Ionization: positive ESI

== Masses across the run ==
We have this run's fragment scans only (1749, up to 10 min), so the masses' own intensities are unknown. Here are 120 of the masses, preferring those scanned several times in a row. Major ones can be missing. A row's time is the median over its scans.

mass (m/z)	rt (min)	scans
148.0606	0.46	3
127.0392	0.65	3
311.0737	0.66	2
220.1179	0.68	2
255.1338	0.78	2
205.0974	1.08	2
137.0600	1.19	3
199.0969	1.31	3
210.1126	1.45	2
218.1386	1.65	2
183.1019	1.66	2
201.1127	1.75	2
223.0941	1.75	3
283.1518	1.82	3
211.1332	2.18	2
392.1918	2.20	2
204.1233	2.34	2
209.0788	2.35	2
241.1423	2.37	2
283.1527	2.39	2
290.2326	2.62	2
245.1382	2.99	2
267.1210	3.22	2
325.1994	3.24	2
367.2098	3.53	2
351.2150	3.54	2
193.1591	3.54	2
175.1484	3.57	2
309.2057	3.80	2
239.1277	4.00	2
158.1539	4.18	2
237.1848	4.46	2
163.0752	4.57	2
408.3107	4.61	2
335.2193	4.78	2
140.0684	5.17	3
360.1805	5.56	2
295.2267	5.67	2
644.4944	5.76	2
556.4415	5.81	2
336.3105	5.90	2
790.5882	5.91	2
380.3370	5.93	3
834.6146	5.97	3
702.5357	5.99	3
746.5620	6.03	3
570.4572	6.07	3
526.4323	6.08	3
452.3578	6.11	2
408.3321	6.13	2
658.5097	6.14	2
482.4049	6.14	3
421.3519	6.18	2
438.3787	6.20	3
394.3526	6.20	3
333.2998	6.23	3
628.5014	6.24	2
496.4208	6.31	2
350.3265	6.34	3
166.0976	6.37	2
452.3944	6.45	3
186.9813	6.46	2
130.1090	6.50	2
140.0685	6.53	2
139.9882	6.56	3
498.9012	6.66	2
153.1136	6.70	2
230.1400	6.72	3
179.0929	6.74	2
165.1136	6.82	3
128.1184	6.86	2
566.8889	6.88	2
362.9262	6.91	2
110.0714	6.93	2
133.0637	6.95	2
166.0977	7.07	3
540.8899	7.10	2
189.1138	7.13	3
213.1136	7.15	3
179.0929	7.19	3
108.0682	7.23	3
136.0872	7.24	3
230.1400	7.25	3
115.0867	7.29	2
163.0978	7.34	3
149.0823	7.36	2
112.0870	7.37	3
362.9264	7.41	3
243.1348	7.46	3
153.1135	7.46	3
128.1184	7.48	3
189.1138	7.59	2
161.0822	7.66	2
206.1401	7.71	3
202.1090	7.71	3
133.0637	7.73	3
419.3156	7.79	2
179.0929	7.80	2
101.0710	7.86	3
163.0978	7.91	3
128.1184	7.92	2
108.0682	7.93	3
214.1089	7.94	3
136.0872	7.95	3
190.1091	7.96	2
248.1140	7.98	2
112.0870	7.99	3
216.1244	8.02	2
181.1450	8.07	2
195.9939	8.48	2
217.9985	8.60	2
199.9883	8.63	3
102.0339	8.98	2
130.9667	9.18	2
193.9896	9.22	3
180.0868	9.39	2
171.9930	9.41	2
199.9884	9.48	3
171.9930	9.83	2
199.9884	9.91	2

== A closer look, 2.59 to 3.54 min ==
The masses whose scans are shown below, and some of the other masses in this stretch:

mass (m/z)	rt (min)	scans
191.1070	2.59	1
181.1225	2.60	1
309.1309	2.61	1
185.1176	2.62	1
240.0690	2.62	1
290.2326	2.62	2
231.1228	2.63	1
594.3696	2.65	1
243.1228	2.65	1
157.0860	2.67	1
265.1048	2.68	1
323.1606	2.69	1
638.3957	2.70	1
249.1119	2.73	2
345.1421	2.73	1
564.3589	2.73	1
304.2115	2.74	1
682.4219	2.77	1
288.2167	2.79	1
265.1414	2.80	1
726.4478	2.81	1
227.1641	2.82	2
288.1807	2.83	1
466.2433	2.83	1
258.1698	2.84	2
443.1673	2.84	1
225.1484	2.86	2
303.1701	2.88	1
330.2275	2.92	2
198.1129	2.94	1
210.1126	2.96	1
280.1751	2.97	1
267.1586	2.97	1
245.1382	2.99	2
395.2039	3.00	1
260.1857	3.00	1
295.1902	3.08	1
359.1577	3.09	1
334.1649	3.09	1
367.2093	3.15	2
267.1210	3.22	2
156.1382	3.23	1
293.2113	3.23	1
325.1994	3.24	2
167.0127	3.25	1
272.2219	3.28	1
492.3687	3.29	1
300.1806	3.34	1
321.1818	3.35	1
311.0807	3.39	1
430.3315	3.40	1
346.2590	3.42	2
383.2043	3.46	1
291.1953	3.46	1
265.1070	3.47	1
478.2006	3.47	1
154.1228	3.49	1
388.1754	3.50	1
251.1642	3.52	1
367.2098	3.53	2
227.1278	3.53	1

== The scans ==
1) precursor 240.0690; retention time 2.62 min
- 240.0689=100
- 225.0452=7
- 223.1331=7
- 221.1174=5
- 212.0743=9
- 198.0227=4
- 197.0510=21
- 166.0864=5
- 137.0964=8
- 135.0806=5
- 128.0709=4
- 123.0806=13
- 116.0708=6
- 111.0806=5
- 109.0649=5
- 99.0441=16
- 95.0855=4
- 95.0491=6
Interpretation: Tentative composition C11H14NO3S+.
Peak assignments: m/z 240.0689 C11H14NO3S+ precursor; m/z 225.0452 C10H11NO3S+•; m/z 212.0743 C10H14NO2S+ loss of CO; m/z 198.0227 C8H8NO3S+ loss of C3H6; m/z 197.0510 C9H11NO2S+•; m/z 166.0864 C9H12NO2+ loss of C2H2OS; m/z 137.0964 C9H13O+; m/z 135.0806 C9H11O+; m/z 128.0709 C6H10NO2+; m/z 123.0806 C8H11O+; m/z 116.0708 C5H10NO2+; m/z 111.0806 C7H11O+; m/z 109.0649 C7H9O+; m/z 99.0441 C5H7O2+; m/z 95.0855 C7H11+; m/z 95.0491 C6H7O+

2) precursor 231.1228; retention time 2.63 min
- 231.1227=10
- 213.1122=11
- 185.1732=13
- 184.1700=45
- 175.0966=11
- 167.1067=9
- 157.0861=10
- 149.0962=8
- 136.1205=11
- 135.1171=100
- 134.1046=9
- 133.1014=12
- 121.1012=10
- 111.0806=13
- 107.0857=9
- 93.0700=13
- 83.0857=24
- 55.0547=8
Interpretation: Likely formula C11H18O5 ([M+H]+, ion C11H19O5+).
Peak assignments: m/z 231.1227 C11H19O5+ precursor; m/z 213.1122 C11H17O4+ loss of H2O; m/z 175.0966 C8H15O4+ loss of C3H4O; m/z 167.1067 C10H15O2+ loss of CH2O2 + H2O; m/z 157.0861 C8H13O3+ loss of C3H6O2; m/z 149.0962 C10H13O+; m/z 135.1171 C10H15+ loss of CH4O5; m/z 133.1014 C10H13+; m/z 121.1012 C9H13+; m/z 111.0806 C7H11O+; m/z 107.0857 C8H11+; m/z 93.0700 C7H9+; m/z 83.0857 C6H11+; m/z 55.0547 C4H7+
Ranked candidates for C11H18O5 [M+H]+: 8-(oxiran-2-ylmethoxy)-8-oxooctanoic acid, O=C(O)CCCCCCC(=O)OCC1CO1, p=0.20; none of these, p=0.80

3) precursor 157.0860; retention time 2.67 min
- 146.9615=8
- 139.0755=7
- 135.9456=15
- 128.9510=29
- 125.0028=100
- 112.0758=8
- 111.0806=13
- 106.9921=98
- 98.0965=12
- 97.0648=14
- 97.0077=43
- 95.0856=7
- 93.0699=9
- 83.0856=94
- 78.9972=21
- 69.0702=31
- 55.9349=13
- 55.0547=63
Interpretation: The ion is C8H13O3+. May be an in-source fragment. Some main peaks are unassigned, so the spectrum may be mixed.

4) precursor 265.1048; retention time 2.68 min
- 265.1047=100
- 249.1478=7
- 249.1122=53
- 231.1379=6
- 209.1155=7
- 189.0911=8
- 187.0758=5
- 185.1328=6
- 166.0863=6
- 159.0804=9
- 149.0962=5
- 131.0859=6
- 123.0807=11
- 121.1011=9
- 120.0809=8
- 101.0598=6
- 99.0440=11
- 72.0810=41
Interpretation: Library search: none. No confident formula. Low-mass fragments fit 149.0962 C10H13O+, 123.0807 C8H11O+, 121.1011 C9H13+, 120.0809 C8H10N+, 101.0598 C5H9O2+, 99.0440 C5H7O2+, 72.0810 C4H10N+.

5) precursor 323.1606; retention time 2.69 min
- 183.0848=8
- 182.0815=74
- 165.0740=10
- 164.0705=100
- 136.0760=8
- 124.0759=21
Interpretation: Tentative composition C16H23N2O5+.
Peak assignments: m/z 182.0815 C9H12NO3+; m/z 164.0705 C9H10NO2+; m/z 136.0760 C8H10NO+; m/z 124.0759 C7H10NO+

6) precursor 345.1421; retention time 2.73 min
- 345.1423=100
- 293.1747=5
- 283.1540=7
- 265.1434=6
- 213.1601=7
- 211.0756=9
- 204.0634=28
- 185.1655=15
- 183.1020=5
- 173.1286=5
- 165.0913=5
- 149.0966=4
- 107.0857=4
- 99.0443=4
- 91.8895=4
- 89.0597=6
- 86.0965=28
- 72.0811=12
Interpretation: Likely formula C16H22N2O5 ([M+Na]+, ion C16H22N2NaO5+). This scan alone may not settle the call.
Peak assignments: m/z 345.1423 C16H22N2NaO5+ precursor; m/z 265.1434 C15H21O4+ loss of CHN2NaO; m/z 211.0756 C14H11O2+; m/z 204.0634 C9H11NNaO3+; m/z 183.1020 C10H15O3+; m/z 173.1286 C8H17N2O2+; m/z 165.0913 C10H13O2+; m/z 149.0966 C10H13O+; m/z 107.0857 C8H11+; m/z 99.0443 C5H7O2+; m/z 89.0597 C4H9O2+; m/z 86.0965 C5H12N+; m/z 72.0811 C4H10N+

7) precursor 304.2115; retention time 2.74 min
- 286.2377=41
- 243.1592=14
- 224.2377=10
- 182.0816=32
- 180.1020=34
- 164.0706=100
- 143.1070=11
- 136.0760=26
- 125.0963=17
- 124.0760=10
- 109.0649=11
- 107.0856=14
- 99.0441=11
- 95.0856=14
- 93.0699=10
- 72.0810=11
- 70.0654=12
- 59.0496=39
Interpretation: Tentative composition C15H30NO5+. This scan alone may not settle the call.
Peak assignments: m/z 243.1592 C13H23O4+ loss of C2H7NO; m/z 164.0706 C9H10NO2+; m/z 143.1070 C8H15O2+; m/z 125.0963 C8H13O+; m/z 109.0649 C7H9O+; m/z 107.0856 C8H11+; m/z 99.0441 C5H7O2+; m/z 95.0856 C7H11+; m/z 93.0699 C7H9+; m/z 59.0496 C3H7O+

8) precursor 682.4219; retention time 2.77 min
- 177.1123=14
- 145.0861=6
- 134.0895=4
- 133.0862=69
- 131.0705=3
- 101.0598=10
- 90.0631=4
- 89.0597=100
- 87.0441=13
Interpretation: Likely formula C29H60O16 ([M+NH4]+, ion C29H64NO16+).
Peak assignments: m/z 177.1123 C8H17O4+; m/z 145.0861 C7H13O3+; m/z 133.0862 C6H13O3+; m/z 101.0598 C5H9O2+; m/z 89.0597 C4H9O2+; m/z 87.0441 C4H7O2+
Ranked candidates for C29H60O16 [M+NH4]+: OCCOCCOCCOCCOCCOCCOCCOCC(O)COCCOCCOCCOCCOCCOCCO (in silico), p=0.09; COC(O)COCCOCCOCCOCCOCCOCCOCCOCCOCCOCCOCCOCCOCCO, p=0.05; OCCOCCOCCOCCOCCOCCOCC(O)CC(O)COCCOCCOCCOCCOCCOCCO (in silico), p=0.03; none of these, p=0.83

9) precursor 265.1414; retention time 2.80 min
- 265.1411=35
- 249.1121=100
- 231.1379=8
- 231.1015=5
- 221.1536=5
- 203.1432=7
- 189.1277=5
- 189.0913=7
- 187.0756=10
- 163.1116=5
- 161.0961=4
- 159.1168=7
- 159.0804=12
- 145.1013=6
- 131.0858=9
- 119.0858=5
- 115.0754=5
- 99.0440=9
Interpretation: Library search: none. No confident formula. Low-mass fragments fit 159.1168 C12H15+, 115.0754 C6H11O2+, 99.0440 C5H7O2+.

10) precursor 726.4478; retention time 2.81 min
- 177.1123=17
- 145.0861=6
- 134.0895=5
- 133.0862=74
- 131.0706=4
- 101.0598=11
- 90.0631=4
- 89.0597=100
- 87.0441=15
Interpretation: Likely formula C31H64O17 ([M+NH4]+, ion C31H68NO17+). Class: Glycerolipids.
Peak assignments: m/z 177.1123 C8H17O4+; m/z 145.0861 C7H13O3+; m/z 133.0862 C6H13O3+; m/z 101.0598 C5H9O2+; m/z 89.0597 C4H9O2+; m/z 87.0441 C4H7O2+
Ranked candidates for C31H64O17 [M+NH4]+: OCCOCCOCCOCCOCCOCCOCCOCC(O)COCCOCCOCCOCCOCCOCCOCCO (in silico), p=0.07; OCCOCCOCCOCCOCCOCCOCCOCCOCC(O)COCCOCCOCCOCCOCCOCCO (in silico), p=0.03; none of these, p=0.90

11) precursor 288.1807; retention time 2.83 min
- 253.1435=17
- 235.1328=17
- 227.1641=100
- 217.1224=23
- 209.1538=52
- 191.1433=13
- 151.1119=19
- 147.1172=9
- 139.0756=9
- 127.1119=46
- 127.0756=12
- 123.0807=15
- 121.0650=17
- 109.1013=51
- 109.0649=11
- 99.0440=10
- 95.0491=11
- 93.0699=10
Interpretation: Likely formula C14H22O5 ([M+NH4]+, ion C14H26NO5+).
Peak assignments: m/z 253.1435 C14H21O4+ loss of H2O + NH3; m/z 235.1328 C14H19O3+ loss of 2 H2O + NH3; m/z 227.1641 C13H23O3+ loss of CH3NO2; m/z 217.1224 C14H17O2+; m/z 209.1538 C13H21O2+ loss of CH5NO3; m/z 191.1433 C13H19O+; m/z 151.1119 C10H15O+; m/z 147.1172 C11H15+; m/z 139.0756 C8H11O2+; m/z 127.1119 C8H15O+; m/z 127.0756 C7H11O2+; m/z 123.0807 C8H11O+; m/z 121.0650 C8H9O+; m/z 109.1013 C8H13+; m/z 109.0649 C7H9O+; m/z 99.0440 C5H7O2+; m/z 95.0491 C6H7O+; m/z 93.0699 C7H9+

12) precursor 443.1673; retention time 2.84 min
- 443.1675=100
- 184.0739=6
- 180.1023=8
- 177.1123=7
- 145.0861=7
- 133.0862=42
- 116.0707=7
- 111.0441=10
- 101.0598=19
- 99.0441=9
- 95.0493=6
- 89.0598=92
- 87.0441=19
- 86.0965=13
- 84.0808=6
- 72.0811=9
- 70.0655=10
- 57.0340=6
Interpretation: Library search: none. No confident formula. Low-mass fragments fit 145.0861 C7H13O3+, 133.0862 C6H13O3+, 116.0707 C5H10NO2+, 111.0441 C6H7O2+, 101.0598 C5H9O2+, 99.0441 C5H7O2+, 95.0493 C6H7O+, 89.0598 C4H9O2+, 87.0441 C4H7O2+, 86.0965 C5H12N+, 84.0808 C5H10N+, 72.0811 C4H10N+, 70.0655 C4H8N+, 57.0340 C3H5O+. Often a marker: 133.0862 (polyethylene glycol unit), 89.0598 (polyethylene glycol unit); isomers are possible.

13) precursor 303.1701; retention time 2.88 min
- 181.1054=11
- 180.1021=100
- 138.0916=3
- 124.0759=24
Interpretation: Tentative composition C17H23N2O3+.
Peak assignments: m/z 180.1021 C10H14NO2+; m/z 124.0759 C7H10NO+

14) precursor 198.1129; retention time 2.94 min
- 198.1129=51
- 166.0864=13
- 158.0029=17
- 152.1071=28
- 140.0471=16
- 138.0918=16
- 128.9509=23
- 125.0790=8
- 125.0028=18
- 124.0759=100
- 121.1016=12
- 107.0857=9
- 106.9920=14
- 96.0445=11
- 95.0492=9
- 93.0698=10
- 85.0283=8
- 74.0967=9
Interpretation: Likely formula C10H15NO3 ([M+H]+, ion C10H16NO3+).
Peak assignments: m/z 198.1129 C10H16NO3+ precursor; m/z 166.0864 C9H12NO2+ loss of CH4O; m/z 152.1071 C9H14NO+ loss of CH2O2; m/z 140.0471 C7H8O3+•; m/z 138.0918 C8H12NO+ loss of C2H4O2; m/z 124.0759 C7H10NO+ loss of C3H6O2; m/z 121.1016 C9H13+ loss of CH3NO3; m/z 107.0857 C8H11+ loss of C2H5NO3; m/z 96.0445 C5H6NO+; m/z 95.0492 C6H7O+; m/z 93.0698 C7H9+; m/z 85.0283 C4H5O2+; m/z 74.0967 C4H12N+
Ranked candidates for C10H15NO3 [M+H]+: 2-Carbomethoxytropinone, COC(=O)C1C(=O)CC2CCC1N2C, p=0.07; (4-ethyl-1-methyl-5-oxo-2H-pyrrol-2-yl) propanoate, CCC(=O)OC1C=C(CC)C(=O)N1C, p=0.03; none of these, p=0.90

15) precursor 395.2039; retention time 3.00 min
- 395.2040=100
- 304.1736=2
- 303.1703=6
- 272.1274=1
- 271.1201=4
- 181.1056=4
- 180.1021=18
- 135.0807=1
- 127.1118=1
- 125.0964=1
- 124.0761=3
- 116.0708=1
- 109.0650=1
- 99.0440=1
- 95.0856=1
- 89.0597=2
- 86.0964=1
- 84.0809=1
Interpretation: The ion is C19H32NaO7+. Another ion of the same compound would help confirm this.

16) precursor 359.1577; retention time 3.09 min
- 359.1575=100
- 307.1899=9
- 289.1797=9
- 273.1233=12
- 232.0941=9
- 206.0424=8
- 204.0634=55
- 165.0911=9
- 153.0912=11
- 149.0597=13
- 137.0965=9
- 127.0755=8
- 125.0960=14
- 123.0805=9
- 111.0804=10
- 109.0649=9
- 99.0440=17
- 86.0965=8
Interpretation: Likely formula C17H24N2O5 ([M+Na]+, ion C17H24N2NaO5+). This scan alone may not settle the call.
Peak assignments: m/z 359.1575 C17H24N2NaO5+ precursor; m/z 273.1233 C15H17N2O3+; m/z 232.0941 C11H15NNaO3+; m/z 206.0424 C8H9NNaO4+; m/z 204.0634 C9H11NNaO3+; m/z 165.0911 C10H13O2+; m/z 153.0912 C9H13O2+; m/z 149.0597 C9H9O2+; m/z 137.0965 C9H13O+; m/z 127.0755 C7H11O2+; m/z 125.0960 C8H13O+; m/z 123.0805 C8H11O+; m/z 111.0804 C7H11O+; m/z 109.0649 C7H9O+; m/z 99.0440 C5H7O2+; m/z 86.0965 C5H12N+

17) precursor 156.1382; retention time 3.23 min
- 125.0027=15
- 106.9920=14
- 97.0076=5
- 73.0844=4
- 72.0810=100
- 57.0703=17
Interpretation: Likely formula C9H17NO ([M+H]+, ion C9H18NO+).
Peak assignments: m/z 72.0810 C4H10N+ loss of C5H8O; m/z 57.0703 C4H9+ loss of C5H9NO

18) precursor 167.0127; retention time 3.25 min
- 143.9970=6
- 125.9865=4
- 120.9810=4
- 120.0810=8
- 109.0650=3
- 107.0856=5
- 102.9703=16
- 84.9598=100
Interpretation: Probably not a sample metabolite as such: calcium adduct ion, CaC5H7N2O2+.

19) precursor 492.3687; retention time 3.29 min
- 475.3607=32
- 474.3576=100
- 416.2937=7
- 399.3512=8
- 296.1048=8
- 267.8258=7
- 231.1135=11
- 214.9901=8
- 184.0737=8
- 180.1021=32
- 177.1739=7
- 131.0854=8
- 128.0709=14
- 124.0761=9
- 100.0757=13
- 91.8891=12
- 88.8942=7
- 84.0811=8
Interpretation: Tentative composition C29H50NO5+.
Peak assignments: m/z 474.3576 C29H48NO4+ loss of H2O; m/z 180.1021 C10H14NO2+; m/z 131.0854 C10H11+; m/z 128.0709 C6H10NO2+; m/z 124.0761 C7H10NO+; m/z 100.0757 C5H10NO+; m/z 84.0811 C5H10N+

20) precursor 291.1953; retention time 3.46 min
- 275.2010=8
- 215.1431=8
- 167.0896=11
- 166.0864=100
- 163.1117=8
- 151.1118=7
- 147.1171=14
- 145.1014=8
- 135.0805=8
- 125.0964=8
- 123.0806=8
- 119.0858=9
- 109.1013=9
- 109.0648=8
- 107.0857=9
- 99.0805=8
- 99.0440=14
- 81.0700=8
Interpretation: Likely formula C18H26O3 ([M+H]+, ion C18H27O3+). Some main peaks are unassigned, so the spectrum may be mixed.

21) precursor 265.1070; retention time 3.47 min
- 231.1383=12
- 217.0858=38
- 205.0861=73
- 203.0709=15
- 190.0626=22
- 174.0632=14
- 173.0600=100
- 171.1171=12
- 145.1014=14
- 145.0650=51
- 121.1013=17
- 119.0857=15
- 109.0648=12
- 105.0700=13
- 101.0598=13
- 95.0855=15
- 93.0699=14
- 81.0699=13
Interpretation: Likely formula C14H16O5 ([M+H]+, ion C14H17O5+).
Peak assignments: m/z 217.0858 C13H13O3+ loss of CH4O2; m/z 205.0861 C12H13O3+ loss of C2H4O2; m/z 203.0709 C12H11O3+ loss of C2H6O2; m/z 190.0626 C11H10O3+•; m/z 173.0600 C11H9O2+ loss of C3H8O3; m/z 145.1014 C11H13+; m/z 145.0650 C10H9O+; m/z 121.1013 C9H13+; m/z 119.0857 C9H11+; m/z 109.0648 C7H9O+; m/z 105.0700 C8H9+; m/z 101.0598 C5H9O2+; m/z 95.0855 C7H11+; m/z 93.0699 C7H9+; m/z 81.0699 C6H9+
Ranked candidates for C14H16O5 [M+H]+: methyl 2-[acetyloxy-(4-methoxyphenyl)methyl]prop-2-enoate, C=C(C(=O)OC)C(OC(C)=O)c1ccc(OC)cc1, p=0.07; COC(=O)C=CC=Cc1cc(OC)c(O)c(OC)c1, p=0.05; none of these, p=0.88

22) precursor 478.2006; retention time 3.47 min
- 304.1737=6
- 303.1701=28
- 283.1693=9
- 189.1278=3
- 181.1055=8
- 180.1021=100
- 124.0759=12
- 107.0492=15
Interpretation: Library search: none. Tentative formulas, best first: C23H32N3O6S+ 0.46. Low-mass fragments fit 124.0759 C7H10NO+, 107.0492 C7H7O+.

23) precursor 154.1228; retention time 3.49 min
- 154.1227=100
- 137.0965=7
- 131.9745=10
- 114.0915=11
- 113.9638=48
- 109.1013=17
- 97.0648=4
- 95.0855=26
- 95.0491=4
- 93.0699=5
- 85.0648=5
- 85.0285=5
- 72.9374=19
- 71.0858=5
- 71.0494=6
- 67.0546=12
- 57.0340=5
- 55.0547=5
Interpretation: Tentative composition C9H16NO+.
Peak assignments: m/z 154.1227 C9H16NO+ precursor; m/z 137.0965 C9H13O+ loss of NH3; m/z 114.0915 C6H12NO+ loss of C3H4; m/z 109.1013 C8H13+ loss of CH3NO; m/z 97.0648 C6H9O+ loss of C3H7N; m/z 95.0855 C7H11+ loss of C2H5NO; m/z 95.0491 C6H7O+ loss of C3H9N; m/z 93.0699 C7H9+ loss of C2H7NO; m/z 85.0648 C5H9O+ loss of C4H7N; m/z 71.0858 C5H11+ loss of C4H5NO; m/z 71.0494 C4H7O+ loss of C5H9N; m/z 67.0546 C5H7+ loss of C4H9NO; m/z 57.0340 C3H5O+ loss of C6H11N; m/z 55.0547 C4H7+ loss of C5H9NO

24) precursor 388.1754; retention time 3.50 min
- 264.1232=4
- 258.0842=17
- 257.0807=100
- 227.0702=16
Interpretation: Likely formula C21H22O6 ([M+NH4]+, ion C21H26NO6+).
Peak assignments: m/z 257.0807 C15H13O4+; m/z 227.0702 C14H11O3+

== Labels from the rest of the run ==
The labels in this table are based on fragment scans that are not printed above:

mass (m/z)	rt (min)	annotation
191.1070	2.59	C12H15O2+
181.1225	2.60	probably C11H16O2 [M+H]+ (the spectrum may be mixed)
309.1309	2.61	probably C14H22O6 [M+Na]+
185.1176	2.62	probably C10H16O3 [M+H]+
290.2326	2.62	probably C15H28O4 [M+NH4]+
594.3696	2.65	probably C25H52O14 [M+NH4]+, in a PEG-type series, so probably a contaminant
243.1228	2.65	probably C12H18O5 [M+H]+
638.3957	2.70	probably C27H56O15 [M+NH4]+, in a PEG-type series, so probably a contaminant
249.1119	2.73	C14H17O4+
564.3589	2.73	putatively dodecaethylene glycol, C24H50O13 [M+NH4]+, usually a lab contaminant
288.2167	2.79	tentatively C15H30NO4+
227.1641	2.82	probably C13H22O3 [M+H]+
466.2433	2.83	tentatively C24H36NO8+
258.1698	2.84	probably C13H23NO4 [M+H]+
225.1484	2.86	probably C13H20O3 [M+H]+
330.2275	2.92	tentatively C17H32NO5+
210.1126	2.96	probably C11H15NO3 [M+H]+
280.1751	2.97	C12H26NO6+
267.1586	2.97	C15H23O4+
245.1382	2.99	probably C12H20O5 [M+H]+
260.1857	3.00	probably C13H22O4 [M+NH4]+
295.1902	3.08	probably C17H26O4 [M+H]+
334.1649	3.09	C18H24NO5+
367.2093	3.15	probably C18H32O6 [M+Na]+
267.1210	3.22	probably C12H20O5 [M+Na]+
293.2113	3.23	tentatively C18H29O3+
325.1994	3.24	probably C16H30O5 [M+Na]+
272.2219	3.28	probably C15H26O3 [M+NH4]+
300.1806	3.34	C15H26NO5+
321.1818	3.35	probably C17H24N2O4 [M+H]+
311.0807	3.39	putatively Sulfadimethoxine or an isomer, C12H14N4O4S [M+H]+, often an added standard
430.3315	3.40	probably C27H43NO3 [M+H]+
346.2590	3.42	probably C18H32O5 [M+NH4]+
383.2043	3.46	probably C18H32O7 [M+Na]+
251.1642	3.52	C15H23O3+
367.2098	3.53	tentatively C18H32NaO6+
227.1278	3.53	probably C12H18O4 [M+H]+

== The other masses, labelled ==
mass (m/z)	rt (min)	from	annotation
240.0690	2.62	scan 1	tentatively C11H14NO3S+
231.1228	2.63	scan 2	probably C11H18O5 [M+H]+
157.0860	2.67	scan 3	probably C8H13O3+ (the spectrum may be mixed)
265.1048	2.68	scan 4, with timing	probably [M+Na]+ of the molecule that gives 243.1228 (C12H18O5)
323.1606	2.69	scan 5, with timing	probably [M+H]+ of the molecule that gives 345.1421 (C16H22N2O5)
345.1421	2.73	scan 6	probably C16H22N2O5 [M+Na]+
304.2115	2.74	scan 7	tentatively C15H30NO5+
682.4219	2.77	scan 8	probably C29H60O16 [M+NH4]+, in a PEG-type series, so probably a contaminant
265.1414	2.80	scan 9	unassigned
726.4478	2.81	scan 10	probably C31H64O17 [M+NH4]+, in a PEG-type series, so probably a contaminant
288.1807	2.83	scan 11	probably C14H22O5 [M+NH4]+
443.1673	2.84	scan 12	unassigned
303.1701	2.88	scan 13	tentatively C17H23N2O3+
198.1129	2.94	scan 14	probably C10H15NO3 [M+H]+
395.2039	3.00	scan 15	probably C19H32NaO7+
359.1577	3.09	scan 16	probably C17H24N2O5 [M+Na]+
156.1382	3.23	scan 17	probably C9H17NO [M+H]+
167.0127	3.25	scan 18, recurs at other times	probably a calcium adduct ion (perhaps background, or a peak's tail)
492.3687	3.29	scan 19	tentatively C29H50NO5+
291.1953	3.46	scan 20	probably C18H26O3 [M+H]+ (the spectrum may be mixed)
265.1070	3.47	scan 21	probably C14H16O5 [M+H]+
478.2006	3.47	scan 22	unassigned
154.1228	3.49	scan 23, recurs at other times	tentatively C9H16NO+ (perhaps background, or a peak's tail)
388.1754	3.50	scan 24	probably C21H22O6 [M+NH4]+

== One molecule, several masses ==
- At 2.65 min, 2 masses probably come from one molecule, C12H18O5: 243.1228 [M+H]+ and 265.1048 [M+Na]+.
- At 2.73 min, 2 masses probably come from one molecule, C16H22N2O5: 345.1421 [M+Na]+ and 323.1606 [M+H]+.